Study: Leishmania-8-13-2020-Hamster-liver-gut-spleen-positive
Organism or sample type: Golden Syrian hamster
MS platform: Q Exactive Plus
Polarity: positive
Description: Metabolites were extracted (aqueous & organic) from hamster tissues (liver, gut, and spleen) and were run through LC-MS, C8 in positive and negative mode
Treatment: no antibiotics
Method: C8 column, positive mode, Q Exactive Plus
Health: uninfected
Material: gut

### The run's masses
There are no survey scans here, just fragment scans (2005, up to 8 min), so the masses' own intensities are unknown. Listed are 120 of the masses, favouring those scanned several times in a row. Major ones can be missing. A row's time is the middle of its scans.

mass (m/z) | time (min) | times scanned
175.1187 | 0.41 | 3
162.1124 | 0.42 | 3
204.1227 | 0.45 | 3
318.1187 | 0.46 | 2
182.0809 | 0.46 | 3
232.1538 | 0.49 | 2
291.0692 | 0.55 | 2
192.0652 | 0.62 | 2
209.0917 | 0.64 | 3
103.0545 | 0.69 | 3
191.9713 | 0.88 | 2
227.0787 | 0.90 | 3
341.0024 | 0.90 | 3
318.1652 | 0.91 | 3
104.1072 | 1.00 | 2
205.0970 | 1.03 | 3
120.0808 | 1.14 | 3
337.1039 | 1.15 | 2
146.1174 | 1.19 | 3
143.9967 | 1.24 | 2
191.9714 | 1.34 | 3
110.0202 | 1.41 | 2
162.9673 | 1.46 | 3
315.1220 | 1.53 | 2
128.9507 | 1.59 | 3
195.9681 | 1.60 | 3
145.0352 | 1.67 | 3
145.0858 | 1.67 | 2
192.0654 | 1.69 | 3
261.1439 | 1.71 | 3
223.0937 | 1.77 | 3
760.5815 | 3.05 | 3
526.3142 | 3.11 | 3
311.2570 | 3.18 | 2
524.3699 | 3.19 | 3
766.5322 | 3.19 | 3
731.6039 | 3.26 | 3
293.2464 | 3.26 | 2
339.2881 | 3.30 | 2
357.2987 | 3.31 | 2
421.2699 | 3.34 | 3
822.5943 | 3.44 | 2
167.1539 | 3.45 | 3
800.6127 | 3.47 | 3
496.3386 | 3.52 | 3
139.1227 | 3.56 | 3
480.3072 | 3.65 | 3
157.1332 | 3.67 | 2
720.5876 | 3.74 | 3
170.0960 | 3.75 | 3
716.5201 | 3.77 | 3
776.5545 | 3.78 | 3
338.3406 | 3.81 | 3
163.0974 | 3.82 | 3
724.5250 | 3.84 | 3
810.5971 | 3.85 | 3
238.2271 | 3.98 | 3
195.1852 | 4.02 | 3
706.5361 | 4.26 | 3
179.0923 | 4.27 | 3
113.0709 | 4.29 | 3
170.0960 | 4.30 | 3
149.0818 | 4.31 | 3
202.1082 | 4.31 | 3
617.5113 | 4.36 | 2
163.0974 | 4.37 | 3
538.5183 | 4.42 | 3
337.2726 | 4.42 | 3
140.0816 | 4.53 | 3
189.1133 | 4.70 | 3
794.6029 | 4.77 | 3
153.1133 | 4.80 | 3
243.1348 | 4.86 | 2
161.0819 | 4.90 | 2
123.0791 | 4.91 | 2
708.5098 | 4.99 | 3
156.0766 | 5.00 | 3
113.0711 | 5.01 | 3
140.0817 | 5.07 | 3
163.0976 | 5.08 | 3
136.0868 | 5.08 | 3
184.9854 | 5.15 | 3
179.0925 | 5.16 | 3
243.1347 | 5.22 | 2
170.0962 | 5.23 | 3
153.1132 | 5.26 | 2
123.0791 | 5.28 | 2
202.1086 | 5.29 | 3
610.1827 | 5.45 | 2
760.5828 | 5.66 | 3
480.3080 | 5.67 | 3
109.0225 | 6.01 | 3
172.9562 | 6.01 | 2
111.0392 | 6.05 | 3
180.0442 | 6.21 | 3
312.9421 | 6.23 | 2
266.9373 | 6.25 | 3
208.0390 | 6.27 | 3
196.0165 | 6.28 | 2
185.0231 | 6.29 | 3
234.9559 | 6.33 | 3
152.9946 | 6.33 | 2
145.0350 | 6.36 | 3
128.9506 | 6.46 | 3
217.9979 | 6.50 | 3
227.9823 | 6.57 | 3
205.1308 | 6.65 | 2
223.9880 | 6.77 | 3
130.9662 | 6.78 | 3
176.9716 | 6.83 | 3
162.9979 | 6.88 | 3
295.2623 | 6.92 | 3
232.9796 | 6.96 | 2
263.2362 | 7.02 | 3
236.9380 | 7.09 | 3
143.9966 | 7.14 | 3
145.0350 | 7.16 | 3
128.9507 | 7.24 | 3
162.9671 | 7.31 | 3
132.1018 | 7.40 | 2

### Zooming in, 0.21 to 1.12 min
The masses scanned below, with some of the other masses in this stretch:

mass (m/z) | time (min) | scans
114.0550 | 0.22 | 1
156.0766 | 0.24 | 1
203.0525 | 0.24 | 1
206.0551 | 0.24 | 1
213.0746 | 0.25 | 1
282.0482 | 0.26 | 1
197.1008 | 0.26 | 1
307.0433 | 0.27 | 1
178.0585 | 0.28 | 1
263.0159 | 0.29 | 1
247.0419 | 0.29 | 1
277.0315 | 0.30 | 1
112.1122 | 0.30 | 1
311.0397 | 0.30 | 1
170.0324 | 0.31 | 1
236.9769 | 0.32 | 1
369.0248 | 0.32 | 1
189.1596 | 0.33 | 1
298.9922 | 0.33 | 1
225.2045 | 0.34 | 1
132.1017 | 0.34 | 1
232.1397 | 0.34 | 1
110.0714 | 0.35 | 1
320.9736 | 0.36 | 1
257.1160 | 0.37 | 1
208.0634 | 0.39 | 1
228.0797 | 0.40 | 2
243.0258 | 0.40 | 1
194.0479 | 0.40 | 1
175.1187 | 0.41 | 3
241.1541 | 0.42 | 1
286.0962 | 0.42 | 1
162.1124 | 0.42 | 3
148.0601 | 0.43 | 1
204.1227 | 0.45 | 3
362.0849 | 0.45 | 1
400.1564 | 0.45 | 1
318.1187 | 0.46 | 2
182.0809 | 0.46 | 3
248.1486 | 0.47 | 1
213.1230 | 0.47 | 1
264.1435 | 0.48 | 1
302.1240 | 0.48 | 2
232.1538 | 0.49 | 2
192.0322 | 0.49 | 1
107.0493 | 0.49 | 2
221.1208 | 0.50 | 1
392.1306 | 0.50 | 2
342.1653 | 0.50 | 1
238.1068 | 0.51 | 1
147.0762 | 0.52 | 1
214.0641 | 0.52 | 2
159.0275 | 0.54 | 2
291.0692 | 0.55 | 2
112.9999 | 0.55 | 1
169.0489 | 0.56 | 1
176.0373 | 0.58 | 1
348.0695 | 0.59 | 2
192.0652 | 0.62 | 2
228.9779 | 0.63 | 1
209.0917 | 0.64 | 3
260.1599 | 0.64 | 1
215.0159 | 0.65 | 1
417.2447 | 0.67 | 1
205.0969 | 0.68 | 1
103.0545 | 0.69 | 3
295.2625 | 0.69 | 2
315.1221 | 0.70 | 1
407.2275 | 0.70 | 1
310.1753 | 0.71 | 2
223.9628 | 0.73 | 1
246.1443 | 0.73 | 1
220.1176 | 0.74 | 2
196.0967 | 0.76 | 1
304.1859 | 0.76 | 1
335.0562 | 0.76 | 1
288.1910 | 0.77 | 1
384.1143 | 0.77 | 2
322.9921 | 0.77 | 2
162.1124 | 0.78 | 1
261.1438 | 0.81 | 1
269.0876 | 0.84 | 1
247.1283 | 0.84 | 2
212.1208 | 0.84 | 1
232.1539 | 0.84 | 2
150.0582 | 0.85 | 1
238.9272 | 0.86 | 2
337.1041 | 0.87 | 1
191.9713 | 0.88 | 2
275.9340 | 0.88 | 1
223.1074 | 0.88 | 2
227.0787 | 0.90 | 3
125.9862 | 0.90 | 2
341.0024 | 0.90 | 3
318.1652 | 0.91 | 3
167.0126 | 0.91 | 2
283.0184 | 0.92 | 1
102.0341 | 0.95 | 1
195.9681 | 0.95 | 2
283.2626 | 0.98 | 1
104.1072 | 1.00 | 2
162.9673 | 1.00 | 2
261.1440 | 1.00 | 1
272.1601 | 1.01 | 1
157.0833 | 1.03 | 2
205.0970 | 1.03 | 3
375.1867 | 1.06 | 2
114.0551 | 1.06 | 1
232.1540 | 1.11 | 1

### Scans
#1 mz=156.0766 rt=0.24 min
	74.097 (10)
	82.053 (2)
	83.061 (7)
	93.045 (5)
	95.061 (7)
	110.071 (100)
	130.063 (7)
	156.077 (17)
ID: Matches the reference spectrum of histidine. Formula C6H9N3O2, ion [M+H]+, structure NC(Cc1cnc[nH]1)C(=O)O. (Organic acids and derivatives / Carboxylic acids and derivatives).
Peak formulas, by exact mass: 156.077 = C6H10N3O2+ precursor; 110.071 = C5H8N3+ histidine immonium; 95.061 = C5H7N2+ (loss of CH3NO2); 93.045 = C5H5N2+ (loss of CH5NO2); 83.061 = C4H7N2+ from *Cc1cnc[nH]1

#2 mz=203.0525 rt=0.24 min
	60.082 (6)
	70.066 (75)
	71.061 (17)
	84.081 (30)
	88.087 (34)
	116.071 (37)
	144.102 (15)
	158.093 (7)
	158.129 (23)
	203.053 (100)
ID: No confident match or formula.

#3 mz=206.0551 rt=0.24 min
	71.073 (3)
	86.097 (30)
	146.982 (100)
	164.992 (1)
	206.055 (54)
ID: Likely Phosphocholine, C[N+](C)(C)CCOP(=O)([O-])O (C5H14NO4P, [M+Na]+). Likely class: Organic phosphoric acids and derivatives.
Peak formulas, by exact mass: 206.055 = C5H14NNaO4P+ precursor; 146.982 = C2H5NaO4P+ (loss of C3H9N); 86.097 = C5H12N+
Chance of each structure for C5H14NO4P [M+Na]+: Phosphocholine, C[N+](C)(C)CCOP(=O)([O-])O 0.90; other 0.10

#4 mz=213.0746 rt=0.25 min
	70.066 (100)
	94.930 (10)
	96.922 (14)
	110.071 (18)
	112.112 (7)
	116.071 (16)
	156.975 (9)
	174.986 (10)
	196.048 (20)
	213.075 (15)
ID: Tentatively Arginine, NC(N)=NCCCC(N)C(=O)O (C6H14N4O2, [M+K]+). Likely class: Carboxylic acids and derivatives.
Peak formulas, by exact mass: 213.075 = C6H14KN4O2+ precursor; 196.048 = C6H11KN3O2+ (loss of NH3); 116.071 = C5H10NO2+ (loss of CH4KN3); 110.071 = C5H8N3+; 70.066 = C4H8N+
Chance of each structure for C6H14N4O2 [M+K]+: Arginine, NC(N)=NCCCC(N)C(=O)O 0.58; other 0.42

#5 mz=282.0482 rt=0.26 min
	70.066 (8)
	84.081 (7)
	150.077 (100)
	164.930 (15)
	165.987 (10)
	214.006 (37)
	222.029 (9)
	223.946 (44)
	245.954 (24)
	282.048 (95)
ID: Fragments with one fitting formula: 70.066 C4H8N+.

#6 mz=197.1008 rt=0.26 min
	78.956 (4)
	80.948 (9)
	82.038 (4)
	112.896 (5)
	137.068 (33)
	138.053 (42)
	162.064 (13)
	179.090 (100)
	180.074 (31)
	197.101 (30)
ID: Elutes with scan 4, and the two masses fit one molecule, C6H14N4O2, as [M+K]+ there and [M+Na]+ here. Arginine, C6H14N4O2, [M+Na]+, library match (level 2). SMILES C(CCC(N)C(=O)O)NC(=N)N. Class: Organic acids and derivatives / Carboxylic acids and derivatives.
Peak formulas, by exact mass: 197.101 = C6H14N4NaO2+ precursor; 180.074 = C6H11N3NaO2+ (loss of NH3); 179.090 = C6H12N4NaO+ (loss of H2O); 138.053 = C5H9NNaO2+ (loss of CH5N3); 137.068 = C5H10N2NaO+ (loss of CH4N2O)

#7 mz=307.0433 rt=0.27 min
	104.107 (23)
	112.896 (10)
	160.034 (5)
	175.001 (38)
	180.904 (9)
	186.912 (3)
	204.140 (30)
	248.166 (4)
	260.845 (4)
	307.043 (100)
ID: Losses from the precursor: C5H8O4 to 175.001. Fragments with one fitting formula: 104.107 C5H14NO+. Commonly read as 104.107 (choline), though other structures fit.

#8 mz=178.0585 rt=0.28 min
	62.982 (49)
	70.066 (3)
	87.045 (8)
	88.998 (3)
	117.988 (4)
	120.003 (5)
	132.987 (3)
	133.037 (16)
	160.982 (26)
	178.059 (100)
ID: Elutes with scan 1, and the two masses fit one molecule, C6H9N3O2, as [M+H]+ there and [M+Na]+ here. That would make the ion C6H9N3NaO2+.

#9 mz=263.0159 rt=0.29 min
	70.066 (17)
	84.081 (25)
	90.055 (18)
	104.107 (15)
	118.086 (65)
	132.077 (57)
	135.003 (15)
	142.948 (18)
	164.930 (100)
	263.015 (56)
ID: Likely inorganic or metal-containing ion.

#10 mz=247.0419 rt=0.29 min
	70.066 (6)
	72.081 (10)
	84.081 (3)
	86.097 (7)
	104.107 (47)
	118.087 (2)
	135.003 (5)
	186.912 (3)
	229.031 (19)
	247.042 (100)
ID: Losses from the precursor: H2O to 229.031. Candidate ion formulas, none certain: C5H15N2O5S2+, score 0.22.

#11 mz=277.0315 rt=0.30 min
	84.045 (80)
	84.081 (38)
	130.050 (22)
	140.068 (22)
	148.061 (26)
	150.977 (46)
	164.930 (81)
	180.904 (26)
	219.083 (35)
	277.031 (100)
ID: Likely inorganic or metal-containing ion. This scan alone may not settle the call.

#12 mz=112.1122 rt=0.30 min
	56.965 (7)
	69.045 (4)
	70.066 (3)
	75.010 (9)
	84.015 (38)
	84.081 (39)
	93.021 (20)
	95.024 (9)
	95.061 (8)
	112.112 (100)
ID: Ion formula C7H14N+; adduct and structure open. This scan alone may not settle the call.

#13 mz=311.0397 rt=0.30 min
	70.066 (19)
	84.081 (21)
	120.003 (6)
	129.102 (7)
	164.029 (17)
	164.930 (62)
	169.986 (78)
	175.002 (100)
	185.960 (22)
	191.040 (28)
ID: Fragments with one fitting formula: 84.081 C5H10N+, 70.066 C4H8N+. Commonly read as 84.081 (lysine or pipecolate immonium), 70.066 (proline immonium), though other structures fit.

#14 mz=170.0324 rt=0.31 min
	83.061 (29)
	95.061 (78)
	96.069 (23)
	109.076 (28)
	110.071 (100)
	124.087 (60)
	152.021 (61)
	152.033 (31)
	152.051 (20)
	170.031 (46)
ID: Ion formula probably C4H9KN3O2+. This ion alone may not settle the call.

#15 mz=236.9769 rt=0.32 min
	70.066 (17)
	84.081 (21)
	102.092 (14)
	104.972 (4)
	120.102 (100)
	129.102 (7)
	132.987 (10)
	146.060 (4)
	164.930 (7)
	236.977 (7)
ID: No annotation.

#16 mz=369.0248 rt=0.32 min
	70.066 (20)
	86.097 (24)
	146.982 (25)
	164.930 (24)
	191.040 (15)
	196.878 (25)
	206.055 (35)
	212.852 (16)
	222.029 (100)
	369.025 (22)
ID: Fragments with one fitting formula: 86.097 C5H12N+, 70.066 C4H8N+. Commonly read as 86.097 (leucine or isoleucine immonium), 70.066 (proline immonium), though other structures fit.

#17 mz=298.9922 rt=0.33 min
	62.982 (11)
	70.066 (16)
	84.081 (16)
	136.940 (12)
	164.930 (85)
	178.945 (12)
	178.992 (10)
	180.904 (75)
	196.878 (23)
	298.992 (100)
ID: Reads as iron adduct ion (FeC13H11N2OS+).

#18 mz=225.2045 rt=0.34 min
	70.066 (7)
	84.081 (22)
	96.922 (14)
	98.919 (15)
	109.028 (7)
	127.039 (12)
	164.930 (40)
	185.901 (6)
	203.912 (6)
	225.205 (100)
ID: Ion formula C10H26N4Na+; adduct and structure open. This ion alone may not settle the call.

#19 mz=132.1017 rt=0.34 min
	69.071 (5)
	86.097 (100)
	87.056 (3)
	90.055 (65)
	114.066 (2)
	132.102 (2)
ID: Tentatively Leucine, CC(C)CC(N)C(=O)O or a related isomer (C6H13NO2, [M+H]+). Likely class: Carboxylic acids and derivatives.
Peak formulas, by exact mass: 132.102 = C6H14NO2+ precursor; 90.055 = C3H8NO2+ (loss of C3H6); 86.097 = C5H12N+ (loss of CH2O2); 69.071 = C5H9+ (loss of CH5NO2)

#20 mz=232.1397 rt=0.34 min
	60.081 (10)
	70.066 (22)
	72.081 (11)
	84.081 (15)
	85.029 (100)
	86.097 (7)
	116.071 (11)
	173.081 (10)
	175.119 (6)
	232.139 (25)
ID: C8H18N5O3+; most likely C8H17N5O3 as [M+H]+. No structure assigned. Likely class: Carboxylic acids and derivatives.
Peak formulas, by exact mass: 232.139 = C8H18N5O3+ precursor; 175.119 = C6H15N4O2+ (loss of C2H3NO); 116.071 = C5H10NO2+; 86.097 = C5H12N+; 85.029 = C4H5O2+; 84.081 = C5H10N+; 72.081 = C4H10N+; 70.066 = C4H8N+; 60.081 = C3H10N+
Chance of each structure for C8H17N5O3 [M+H]+: Gly-Arg, N=C(N)NCCCC(NC(=O)CN)C(=O)O 0.47; Arginylglycine, N=C(N)NCCCC(N)C(=O)NCC(=O)O 0.04; other 0.49

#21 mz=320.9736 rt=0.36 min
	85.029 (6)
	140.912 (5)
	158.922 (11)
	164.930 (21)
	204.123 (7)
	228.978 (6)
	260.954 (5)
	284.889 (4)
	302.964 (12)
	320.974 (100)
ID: Likely inorganic or metal-containing ion.

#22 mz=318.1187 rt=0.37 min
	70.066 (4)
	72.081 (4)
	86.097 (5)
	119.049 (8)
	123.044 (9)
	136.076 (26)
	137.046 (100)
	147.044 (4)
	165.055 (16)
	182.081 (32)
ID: Fragments with one fitting formula: 86.097 C5H12N+. Candidate ion formulas, none certain: C14H24NO3S2+, score 0.30.

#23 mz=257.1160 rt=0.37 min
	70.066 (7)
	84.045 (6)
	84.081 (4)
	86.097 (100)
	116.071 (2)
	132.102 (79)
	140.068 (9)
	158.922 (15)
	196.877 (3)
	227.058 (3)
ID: Fragments with one fitting formula: 86.097 C5H12N+, 84.045 C4H6NO+, 70.066 C4H8N+. Commonly read as 86.097 (leucine or isoleucine immonium), though other structures fit. Candidate ion formulas, none certain: C8H21N2O5S+, score 0.11.

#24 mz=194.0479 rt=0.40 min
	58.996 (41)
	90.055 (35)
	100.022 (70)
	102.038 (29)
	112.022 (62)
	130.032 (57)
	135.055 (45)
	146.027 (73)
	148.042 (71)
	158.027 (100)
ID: C6H12NO4S+; most likely C6H11NO4S as [M+H]+. No structure assigned. Likely class: Carboxylic acids and derivatives.
Peak formulas, by exact mass: 158.027 = C6H8NO2S+ (loss of 2 H2O); 148.042 = C5H10NO2S+ (loss of CH2O2); 146.027 = C5H8NO2S+ (loss of CH4O2); 130.032 = C5H8NOS+ (loss of CH2O2 + H2O); 112.022 = C5H6NS+; 102.038 = C4H8NS+ (loss of C2H4O4); 100.022 = C4H6NS+ (loss of C2H6O4); 90.055 = C3H8NO2+; 58.996 = C2H3S+
Chance of each structure for C6H11NO4S [M+H]+: 2-(1,2-dihydroxyethyl)-1,3-thiazolidine-4-carboxylic acid, O=C(O)C1CSC(C(O)CO)N1 0.11; other 0.89

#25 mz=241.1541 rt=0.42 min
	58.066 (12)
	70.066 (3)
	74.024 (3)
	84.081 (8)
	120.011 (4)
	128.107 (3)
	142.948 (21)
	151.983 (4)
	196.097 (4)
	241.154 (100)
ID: Ion formula probably C12H21N2O3+. The call may need more than this one scan.
Peak formulas, by exact mass: 241.154 = C12H21N2O3+ precursor; 196.097 = C10H14NO3+ (loss of C2H7N); 128.107 = C7H14NO+; 84.081 = C5H10N+; 74.024 = C2H4NO2+; 70.066 = C4H8N+; 58.066 = C3H8N+

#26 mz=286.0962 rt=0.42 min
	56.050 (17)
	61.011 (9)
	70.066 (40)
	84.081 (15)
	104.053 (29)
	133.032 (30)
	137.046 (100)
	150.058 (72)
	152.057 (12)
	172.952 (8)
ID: Fragments with one fitting formula: 84.081 C5H10N+, 70.066 C4H8N+, 56.050 C3H6N+. Commonly read as 84.081 (lysine or pipecolate immonium), 70.066 (proline immonium), though other structures fit.

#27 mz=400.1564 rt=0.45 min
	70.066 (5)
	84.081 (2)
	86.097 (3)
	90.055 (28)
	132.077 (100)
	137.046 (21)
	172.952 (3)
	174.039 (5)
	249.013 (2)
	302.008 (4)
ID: Fragments with one fitting formula: 90.055 C3H8NO2+, 70.066 C4H8N+.

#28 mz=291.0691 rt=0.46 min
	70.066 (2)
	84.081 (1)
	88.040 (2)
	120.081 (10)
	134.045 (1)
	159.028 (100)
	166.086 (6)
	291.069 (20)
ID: Likely Inosine, O=c1nc[nH]c2c1ncn2C1OC(CO)C(O)C1O (C10H12N4O5, [M+Na]+). Likely class: Purine nucleosides.
Peak formulas, by exact mass: 291.069 = C10H12N4NaO5+ precursor; 166.086 = C9H12NO2+; 159.028 = C5H4N4NaO+; 120.081 = C8H10N+
Chance of each structure for C10H12N4O5 [M+Na]+: Inosine, O=c1nc[nH]c2c1ncn2C1OC(CO)C(O)C1O 0.84; other 0.16

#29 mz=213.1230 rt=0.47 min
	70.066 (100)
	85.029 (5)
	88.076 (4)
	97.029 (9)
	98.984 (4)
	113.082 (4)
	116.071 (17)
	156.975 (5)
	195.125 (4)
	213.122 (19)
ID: Tentatively Pro-Pro, O=C(O)C1CCCN1C(=O)C1CCCN1 or a related isomer (C10H16N2O3, [M+H]+).
Peak formulas, by exact mass: 213.122 = C10H17N2O3+ precursor; 116.071 = C5H10NO2+ (loss of C5H7NO); 97.029 = C5H5O2+; 85.029 = C4H5O2+; 70.066 = C4H8N+

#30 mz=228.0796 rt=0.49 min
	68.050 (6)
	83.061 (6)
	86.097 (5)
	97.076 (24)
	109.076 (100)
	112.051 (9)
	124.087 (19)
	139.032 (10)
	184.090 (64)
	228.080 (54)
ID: C9H14N3O2S+; most likely C9H13N3O2S as [M+H]+. No structure assigned. Likely class: Carboxylic acids and derivatives.
Peak formulas, by exact mass: 228.080 = C9H14N3O2S+ precursor; 184.090 = C8H14N3S+ (loss of CO2); 139.032 = C6H7N2S+ (loss of C3H7NO2); 124.087 = C6H10N3+; 112.051 = C4H6N3O+; 109.076 = C6H9N2+; 97.076 = C5H9N2+; 86.097 = C5H12N+; 83.061 = C4H7N2+; 68.050 = C4H6N+

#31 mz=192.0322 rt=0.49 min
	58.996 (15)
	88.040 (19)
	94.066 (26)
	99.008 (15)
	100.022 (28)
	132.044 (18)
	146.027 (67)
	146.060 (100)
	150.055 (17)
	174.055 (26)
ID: C6H10NO4S+; most likely C6H9NO4S as [M+H]+. No structure assigned. Likely class: Carboxylic acids and derivatives.
Peak formulas, by exact mass: 146.027 = C5H8NO2S+ (loss of CH2O2); 100.022 = C4H6NS+ (loss of C2H4O4); 99.008 = C4H3O3+ (loss of C2H7NOS); 94.066 = C6H8N+ (loss of H2O4S); 88.040 = C3H6NO2+; 58.996 = C2H3S+

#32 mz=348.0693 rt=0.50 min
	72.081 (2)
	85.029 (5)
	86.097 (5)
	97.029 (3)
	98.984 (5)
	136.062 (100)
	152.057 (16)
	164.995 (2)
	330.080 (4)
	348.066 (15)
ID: Likely 3'-AMP, Nc1ncnc2c1ncn2C1OC(CO)C(OP(=O)(O)O)C1O or a close isomer (C10H14N5O7P, [M+H]+). Likely class: Purine nucleotides.
Peak formulas, by exact mass: 98.984 = H4O4P+; 86.097 = C5H12N+; 85.029 = C4H5O2+
Chance of each structure for C10H14N5O7P [M+H]+: 3'-AMP, Nc1ncnc2c1ncn2C1OC(CO)C(OP(=O)(O)O)C1O 0.44; 2'-Adenylic acid, Nc1ncnc2c1ncn2C1OC(CO)C(O)C1OP(=O)(O)O 0.14; adenosine 5'-monophosphate, Nc1ncnc2c1ncn2C1OC(COP(=O)(O)O)C(O)C1O 0.05; other 0.37

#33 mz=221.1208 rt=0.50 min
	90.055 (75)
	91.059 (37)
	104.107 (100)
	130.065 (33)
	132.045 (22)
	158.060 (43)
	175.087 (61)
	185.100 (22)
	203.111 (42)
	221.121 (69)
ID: Ion formula C9H18NO5+; adduct and structure open. What was isolated is the M+1 isotope of that ion.

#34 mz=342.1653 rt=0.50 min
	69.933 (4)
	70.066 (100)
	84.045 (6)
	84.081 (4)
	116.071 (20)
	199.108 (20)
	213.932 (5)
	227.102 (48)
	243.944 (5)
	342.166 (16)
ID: Likely Pro-Glu-Pro, O=C(O)CCC(NC(=O)C1CCCN1)C(=O)N1CCCC1C(=O)O or a close isomer (C15H23N3O6, [M+H]+). Likely class: Polypeptides.
Peak formulas, by exact mass: 342.166 = C15H24N3O6+ precursor; 227.102 = C10H15N2O4+; 199.108 = C9H15N2O3+; 116.071 = C5H10NO2+; 84.081 = C5H10N+; 84.045 = C4H6NO+; 70.066 = C4H8N+

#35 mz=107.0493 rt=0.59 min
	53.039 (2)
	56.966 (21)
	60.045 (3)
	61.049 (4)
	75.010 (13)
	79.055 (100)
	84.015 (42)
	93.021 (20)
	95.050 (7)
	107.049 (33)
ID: Ion formula C7H7O+; adduct and structure open.
Peak formulas, by exact mass: 79.055 = C6H7+ (loss of CO)

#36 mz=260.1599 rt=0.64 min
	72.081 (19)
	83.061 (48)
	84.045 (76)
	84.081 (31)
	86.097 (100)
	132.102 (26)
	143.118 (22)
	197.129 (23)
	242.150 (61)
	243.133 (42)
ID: C11H22N3O4+; most likely C11H21N3O4 as [M+H]+. No structure assigned. Likely class: Carboxylic acids and derivatives.
Peak formulas, by exact mass: 243.133 = C11H19N2O4+ (loss of NH3); 242.150 = C11H20N3O3+ (loss of H2O); 197.129 = C10H17N2O2+ (loss of CH5NO2); 143.118 = C7H15N2O+; 132.102 = C6H14NO2+; 86.097 = C5H12N+; 84.081 = C5H10N+; 84.045 = C4H6NO+; 83.061 = C4H7N2+; 72.081 = C4H10N+
Chance of each structure for C11H21N3O4 [M+H]+: Gln-Ile, CCC(C)C(NC(=O)C(N)CCC(N)=O)C(=O)O 0.13; Gln-Leu, CC(C)CC(NC(=O)C(N)CCC(N)=O)C(=O)O 0.04; other 0.83

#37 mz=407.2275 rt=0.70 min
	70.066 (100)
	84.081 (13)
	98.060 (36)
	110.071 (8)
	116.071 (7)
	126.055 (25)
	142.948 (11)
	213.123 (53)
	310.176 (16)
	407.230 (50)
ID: C20H31N4O5+; most likely C20H30N4O5 as [M+H]+. No structure assigned.
Peak formulas, by exact mass: 407.230 = C20H31N4O5+ precursor; 310.176 = C15H24N3O4+ (loss of C5H7NO); 213.123 = C10H17N2O3+; 126.055 = C6H8NO2+; 116.071 = C5H10NO2+; 110.071 = C5H8N3+; 98.060 = C5H8NO+; 84.081 = C5H10N+; 70.066 = C4H8N+
Chance of each structure for C20H30N4O5 [M+H]+: O=C(O)C1CCCN1C(=O)C1CCCN1C(=O)C1CCCN1C(=O)C1CCCN1 (in silico) 0.22; O=C(OC(=O)C1CCCN1C(=O)C1CCCN1)C1CCCN1C(=O)C1CCCN1 0.03; other 0.75

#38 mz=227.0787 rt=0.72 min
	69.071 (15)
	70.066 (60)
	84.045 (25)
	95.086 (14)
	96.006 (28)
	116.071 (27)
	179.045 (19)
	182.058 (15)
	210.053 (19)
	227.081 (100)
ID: C11H12N2NaO2+; most likely C11H12N2O2 as [M+Na]+. No structure assigned.
Peak formulas, by exact mass: 227.081 = C11H12N2NaO2+ precursor; 210.053 = C11H9NNaO2+ (loss of NH3); 182.058 = C10H9NNaO+ (loss of CH3NO); 116.071 = C5H10NO2+; 96.006 = C2H3NNaO2+; 95.086 = C7H11+; 84.045 = C4H6NO+; 70.066 = C4H8N+; 69.071 = C5H9+
Chance of each structure for C11H12N2O2 [M+Na]+: Tryptophan, NC(Cc1c[nH]c2ccccc12)C(=O)O 0.29; other 0.71

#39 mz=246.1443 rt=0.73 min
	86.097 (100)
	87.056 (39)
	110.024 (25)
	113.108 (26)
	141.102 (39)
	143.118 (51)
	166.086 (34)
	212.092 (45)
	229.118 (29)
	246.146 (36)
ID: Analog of aspartylleucine (CC(C)CC(NC(=O)C(N)CC(=O)O)C(=O)O); mass difference -0.9840, +HN -O. Ion C10H20N3O4+, neutral C10H19N3O4. Treat the relationship as a lead only.
Peak formulas, by exact mass: 246.146 = C10H20N3O4+ precursor; 229.118 = C10H17N2O4+ (loss of NH3); 166.086 = C9H12NO2+; 143.118 = C7H15N2O+; 141.102 = C7H13N2O+; 113.108 = C6H13N2+; 110.024 = C5H4NO2+; 87.056 = C3H7N2O+; 86.097 = C5H12N+

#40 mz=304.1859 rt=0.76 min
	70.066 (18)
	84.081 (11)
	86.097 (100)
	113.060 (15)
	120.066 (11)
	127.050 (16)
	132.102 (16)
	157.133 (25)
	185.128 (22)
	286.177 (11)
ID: C13H26N3O5+; most likely C13H25N3O5 as [M+H]+. No structure assigned. Likely class: Polypeptides.
Peak formulas, by exact mass: 286.177 = C13H24N3O4+ (loss of H2O); 185.128 = C9H17N2O2+; 157.133 = C8H17N2O+; 132.102 = C6H14NO2+; 127.050 = C5H7N2O2+; 120.066 = C4H10NO3+; 113.060 = C6H9O2+; 86.097 = C5H12N+; 84.081 = C5H10N+; 70.066 = C4H8N+
Chance of each structure for C13H25N3O5 [M+H]+: Ile-Ala-Thr, CCC(C)C(N)C(=O)NC(C)C(=O)NC(C(=O)O)C(C)O 0.23; Ile-Thr-Ala, CCC(C)C(N)C(=O)NC(C(=O)NC(C)C(=O)O)C(C)O 0.04; other 0.73

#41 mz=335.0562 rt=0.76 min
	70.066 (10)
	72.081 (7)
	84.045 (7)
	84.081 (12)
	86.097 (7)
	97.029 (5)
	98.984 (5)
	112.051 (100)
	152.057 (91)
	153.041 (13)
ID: Fragments with one fitting formula: 112.051 C4H6N3O+, 97.029 C5H5O2+, 86.097 C5H12N+, 84.081 C5H10N+, 84.045 C4H6NO+, 72.081 C4H10N+, 70.066 C4H8N+.

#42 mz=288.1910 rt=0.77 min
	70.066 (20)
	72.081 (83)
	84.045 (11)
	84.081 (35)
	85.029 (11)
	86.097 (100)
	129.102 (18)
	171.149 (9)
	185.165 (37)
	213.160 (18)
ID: Tentatively Ile-Val-Gly, CCC(C)C(N)C(=O)NC(C(=O)NCC(=O)O)C(C)C or a related isomer (C13H25N3O4, [M+H]+). Likely class: Polypeptides.
Peak formulas, by exact mass: 213.160 = C11H21N2O2+ (loss of C2H5NO2); 185.165 = C10H21N2O+; 171.149 = C9H19N2O+; 129.102 = C6H13N2O+; 86.097 = C5H12N+; 85.029 = C4H5O2+; 84.081 = C5H10N+; 84.045 = C4H6NO+; 72.081 = C4H10N+; 70.066 = C4H8N+
Chance of each structure for C13H25N3O4 [M+H]+: Ile-Val-Gly, CCC(C)C(N)C(=O)NC(C(=O)NCC(=O)O)C(C)C 0.43; Val-Ile-Gly, CCC(C)C(NC(=O)C(N)C(C)C)C(=O)NCC(=O)O 0.04; other 0.53

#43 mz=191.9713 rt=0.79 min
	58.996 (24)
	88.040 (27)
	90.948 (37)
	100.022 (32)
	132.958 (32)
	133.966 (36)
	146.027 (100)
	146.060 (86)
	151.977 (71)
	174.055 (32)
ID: Likely inorganic or metal-containing ion.

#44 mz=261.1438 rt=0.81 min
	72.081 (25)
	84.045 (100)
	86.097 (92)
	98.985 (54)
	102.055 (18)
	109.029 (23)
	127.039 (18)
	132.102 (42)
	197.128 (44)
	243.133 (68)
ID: C11H21N2O5+; most likely C11H20N2O5 as [M+H]+. No structure assigned.
Peak formulas, by exact mass: 197.128 = C10H17N2O2+ (loss of CH2O2 + H2O); 132.102 = C6H14NO2+; 127.039 = C6H7O3+; 109.029 = C6H5O2+; 102.055 = C4H8NO2+; 86.097 = C5H12N+; 84.045 = C4H6NO+; 72.081 = C4H10N+
Chance of each structure for C11H20N2O5 [M+H]+: glutamylisoleucine, CCC(C)C(NC(=O)C(N)CCC(=O)O)C(=O)O 0.10; Glu-Leu, CC(C)CC(NC(=O)C(N)CCC(=O)O)C(=O)O 0.07; other 0.83

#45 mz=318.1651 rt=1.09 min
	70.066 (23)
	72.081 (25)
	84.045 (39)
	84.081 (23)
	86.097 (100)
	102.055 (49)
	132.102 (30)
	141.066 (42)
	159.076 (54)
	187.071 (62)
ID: C13H24N3O6+; most likely C13H23N3O6 as [M+H]+. No structure assigned.
Peak formulas, by exact mass: 187.071 = C7H11N2O4+; 159.076 = C6H11N2O3+; 141.066 = C6H9N2O2+; 132.102 = C6H14NO2+; 102.055 = C4H8NO2+; 86.097 = C5H12N+; 84.081 = C5H10N+; 84.045 = C4H6NO+; 72.081 = C4H10N+; 70.066 = C4H8N+

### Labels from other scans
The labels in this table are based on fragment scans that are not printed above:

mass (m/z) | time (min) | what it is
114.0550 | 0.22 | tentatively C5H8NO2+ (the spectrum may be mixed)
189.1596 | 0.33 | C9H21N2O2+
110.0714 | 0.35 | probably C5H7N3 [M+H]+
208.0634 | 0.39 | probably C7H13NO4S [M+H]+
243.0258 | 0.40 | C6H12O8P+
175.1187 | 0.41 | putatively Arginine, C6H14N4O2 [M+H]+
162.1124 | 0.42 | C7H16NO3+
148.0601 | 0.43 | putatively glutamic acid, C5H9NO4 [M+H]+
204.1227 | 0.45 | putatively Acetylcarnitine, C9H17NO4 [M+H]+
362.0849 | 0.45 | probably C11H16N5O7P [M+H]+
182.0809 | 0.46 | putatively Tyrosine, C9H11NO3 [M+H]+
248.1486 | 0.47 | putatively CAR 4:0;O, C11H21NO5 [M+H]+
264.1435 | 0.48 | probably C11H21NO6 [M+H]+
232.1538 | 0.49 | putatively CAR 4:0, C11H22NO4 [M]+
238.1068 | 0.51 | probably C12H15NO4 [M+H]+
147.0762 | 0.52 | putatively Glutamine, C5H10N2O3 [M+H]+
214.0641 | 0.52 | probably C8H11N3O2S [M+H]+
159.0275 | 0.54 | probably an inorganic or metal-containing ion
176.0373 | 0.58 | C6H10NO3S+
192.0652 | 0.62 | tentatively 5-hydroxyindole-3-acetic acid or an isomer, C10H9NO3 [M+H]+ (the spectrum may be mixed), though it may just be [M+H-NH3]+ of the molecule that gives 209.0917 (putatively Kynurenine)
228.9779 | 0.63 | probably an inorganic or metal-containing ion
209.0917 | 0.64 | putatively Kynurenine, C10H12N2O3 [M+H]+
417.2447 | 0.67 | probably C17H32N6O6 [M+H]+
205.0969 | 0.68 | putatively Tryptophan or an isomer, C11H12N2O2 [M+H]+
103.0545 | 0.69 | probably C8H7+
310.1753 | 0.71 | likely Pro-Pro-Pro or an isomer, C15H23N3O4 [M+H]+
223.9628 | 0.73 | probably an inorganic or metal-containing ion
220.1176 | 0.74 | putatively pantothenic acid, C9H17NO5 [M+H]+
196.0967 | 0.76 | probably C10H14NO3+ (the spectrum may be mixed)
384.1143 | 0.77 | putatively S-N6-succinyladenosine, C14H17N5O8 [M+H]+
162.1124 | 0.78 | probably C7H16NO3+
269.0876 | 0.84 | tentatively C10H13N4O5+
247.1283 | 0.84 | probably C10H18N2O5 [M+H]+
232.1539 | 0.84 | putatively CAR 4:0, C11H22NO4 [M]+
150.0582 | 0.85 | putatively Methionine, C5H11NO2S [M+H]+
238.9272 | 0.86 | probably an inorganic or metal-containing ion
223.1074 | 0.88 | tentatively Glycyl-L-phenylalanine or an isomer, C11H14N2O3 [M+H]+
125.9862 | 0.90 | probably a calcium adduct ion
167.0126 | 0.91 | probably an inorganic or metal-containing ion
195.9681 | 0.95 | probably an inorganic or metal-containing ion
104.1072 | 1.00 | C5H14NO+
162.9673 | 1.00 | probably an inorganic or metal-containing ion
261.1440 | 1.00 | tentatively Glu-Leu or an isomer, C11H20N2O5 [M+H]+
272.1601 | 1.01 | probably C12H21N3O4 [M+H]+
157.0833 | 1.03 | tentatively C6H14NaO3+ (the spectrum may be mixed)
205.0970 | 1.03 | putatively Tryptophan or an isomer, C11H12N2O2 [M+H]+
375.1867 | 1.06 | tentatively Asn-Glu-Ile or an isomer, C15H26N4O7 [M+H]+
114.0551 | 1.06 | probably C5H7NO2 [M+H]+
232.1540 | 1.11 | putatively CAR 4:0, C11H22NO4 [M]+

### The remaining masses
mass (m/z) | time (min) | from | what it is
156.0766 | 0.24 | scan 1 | putatively histidine, C6H9N3O2 [M+H]+
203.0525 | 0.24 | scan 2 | unknown
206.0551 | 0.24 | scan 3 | likely Phosphocholine, C5H14NO4P [M+Na]+
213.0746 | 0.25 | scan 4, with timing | probably [M+K]+ of the molecule that gives 197.1008 (putatively Arginine)
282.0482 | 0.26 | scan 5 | unknown
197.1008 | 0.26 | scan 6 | putatively Arginine, C6H14N4O2 [M+Na]+
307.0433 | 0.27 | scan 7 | unknown
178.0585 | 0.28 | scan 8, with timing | probably [M+Na]+ of the molecule that gives 156.0766 (putatively histidine)
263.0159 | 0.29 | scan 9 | probably an inorganic or metal-containing ion
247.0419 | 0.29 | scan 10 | unknown
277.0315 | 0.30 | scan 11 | probably an inorganic or metal-containing ion
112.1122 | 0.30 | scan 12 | probably C7H14N+
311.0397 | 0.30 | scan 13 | unknown
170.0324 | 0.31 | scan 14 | tentatively C4H9KN3O2+
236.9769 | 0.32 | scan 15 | unknown
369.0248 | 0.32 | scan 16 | unknown
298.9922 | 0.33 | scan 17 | probably an iron adduct ion
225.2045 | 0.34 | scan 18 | probably C10H26N4Na+
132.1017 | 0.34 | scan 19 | tentatively Leucine or an isomer, C6H13NO2 [M+H]+
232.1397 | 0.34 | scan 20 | probably C8H17N5O3 [M+H]+
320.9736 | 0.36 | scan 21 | probably an inorganic or metal-containing ion
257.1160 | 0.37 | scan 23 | unknown
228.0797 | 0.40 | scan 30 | probably C9H13N3O2S [M+H]+
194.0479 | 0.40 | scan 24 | probably C6H11NO4S [M+H]+
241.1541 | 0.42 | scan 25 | tentatively C12H21N2O3+
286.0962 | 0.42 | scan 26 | unknown
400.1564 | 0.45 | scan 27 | unknown
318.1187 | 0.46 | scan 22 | unknown
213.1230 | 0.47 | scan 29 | tentatively Pro-Pro or an isomer, C10H16N2O3 [M+H]+
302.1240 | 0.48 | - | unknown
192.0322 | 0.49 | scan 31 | probably C6H9NO4S [M+H]+
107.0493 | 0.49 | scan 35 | C7H7O+
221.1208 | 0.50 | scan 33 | perhaps an isotope peak of C9H18NO5+
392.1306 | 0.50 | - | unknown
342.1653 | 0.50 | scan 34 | likely Pro-Glu-Pro or an isomer, C15H23N3O6 [M+H]+
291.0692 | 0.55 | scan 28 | likely Inosine, C10H12N4O5 [M+Na]+
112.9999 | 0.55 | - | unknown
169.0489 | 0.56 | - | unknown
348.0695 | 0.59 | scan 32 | likely 3'-AMP or an isomer, C10H14N5O7P [M+H]+
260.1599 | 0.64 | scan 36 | probably C11H21N3O4 [M+H]+
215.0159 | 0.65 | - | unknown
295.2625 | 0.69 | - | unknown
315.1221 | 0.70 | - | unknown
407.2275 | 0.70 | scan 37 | probably C20H30N4O5 [M+H]+
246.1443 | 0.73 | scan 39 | C10H20N3O4+
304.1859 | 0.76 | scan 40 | probably C13H25N3O5 [M+H]+
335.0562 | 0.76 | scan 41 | unknown
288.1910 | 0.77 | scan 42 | tentatively Ile-Val-Gly or an isomer, C13H25N3O4 [M+H]+
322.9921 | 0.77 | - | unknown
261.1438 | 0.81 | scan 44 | probably C11H20N2O5 [M+H]+
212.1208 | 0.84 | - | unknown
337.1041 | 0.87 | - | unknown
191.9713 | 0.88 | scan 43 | probably an inorganic or metal-containing ion
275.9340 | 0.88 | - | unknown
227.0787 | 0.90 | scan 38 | probably C11H12N2O2 [M+Na]+
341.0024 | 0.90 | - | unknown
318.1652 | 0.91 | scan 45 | probably C13H23N3O6 [M+H]+
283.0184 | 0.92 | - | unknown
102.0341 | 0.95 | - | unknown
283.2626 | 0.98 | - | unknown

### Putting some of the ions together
- At 0.24 min, 2 masses probably come from one molecule, putatively histidine (C6H9N3O2): 156.0766 [M+H]+ and 178.0585 [M+Na]+.
- At 0.26 min, 2 masses probably come from one molecule, putatively Arginine (C6H14N4O2): 197.1008 [M+Na]+ and 213.0746 [M+K]+.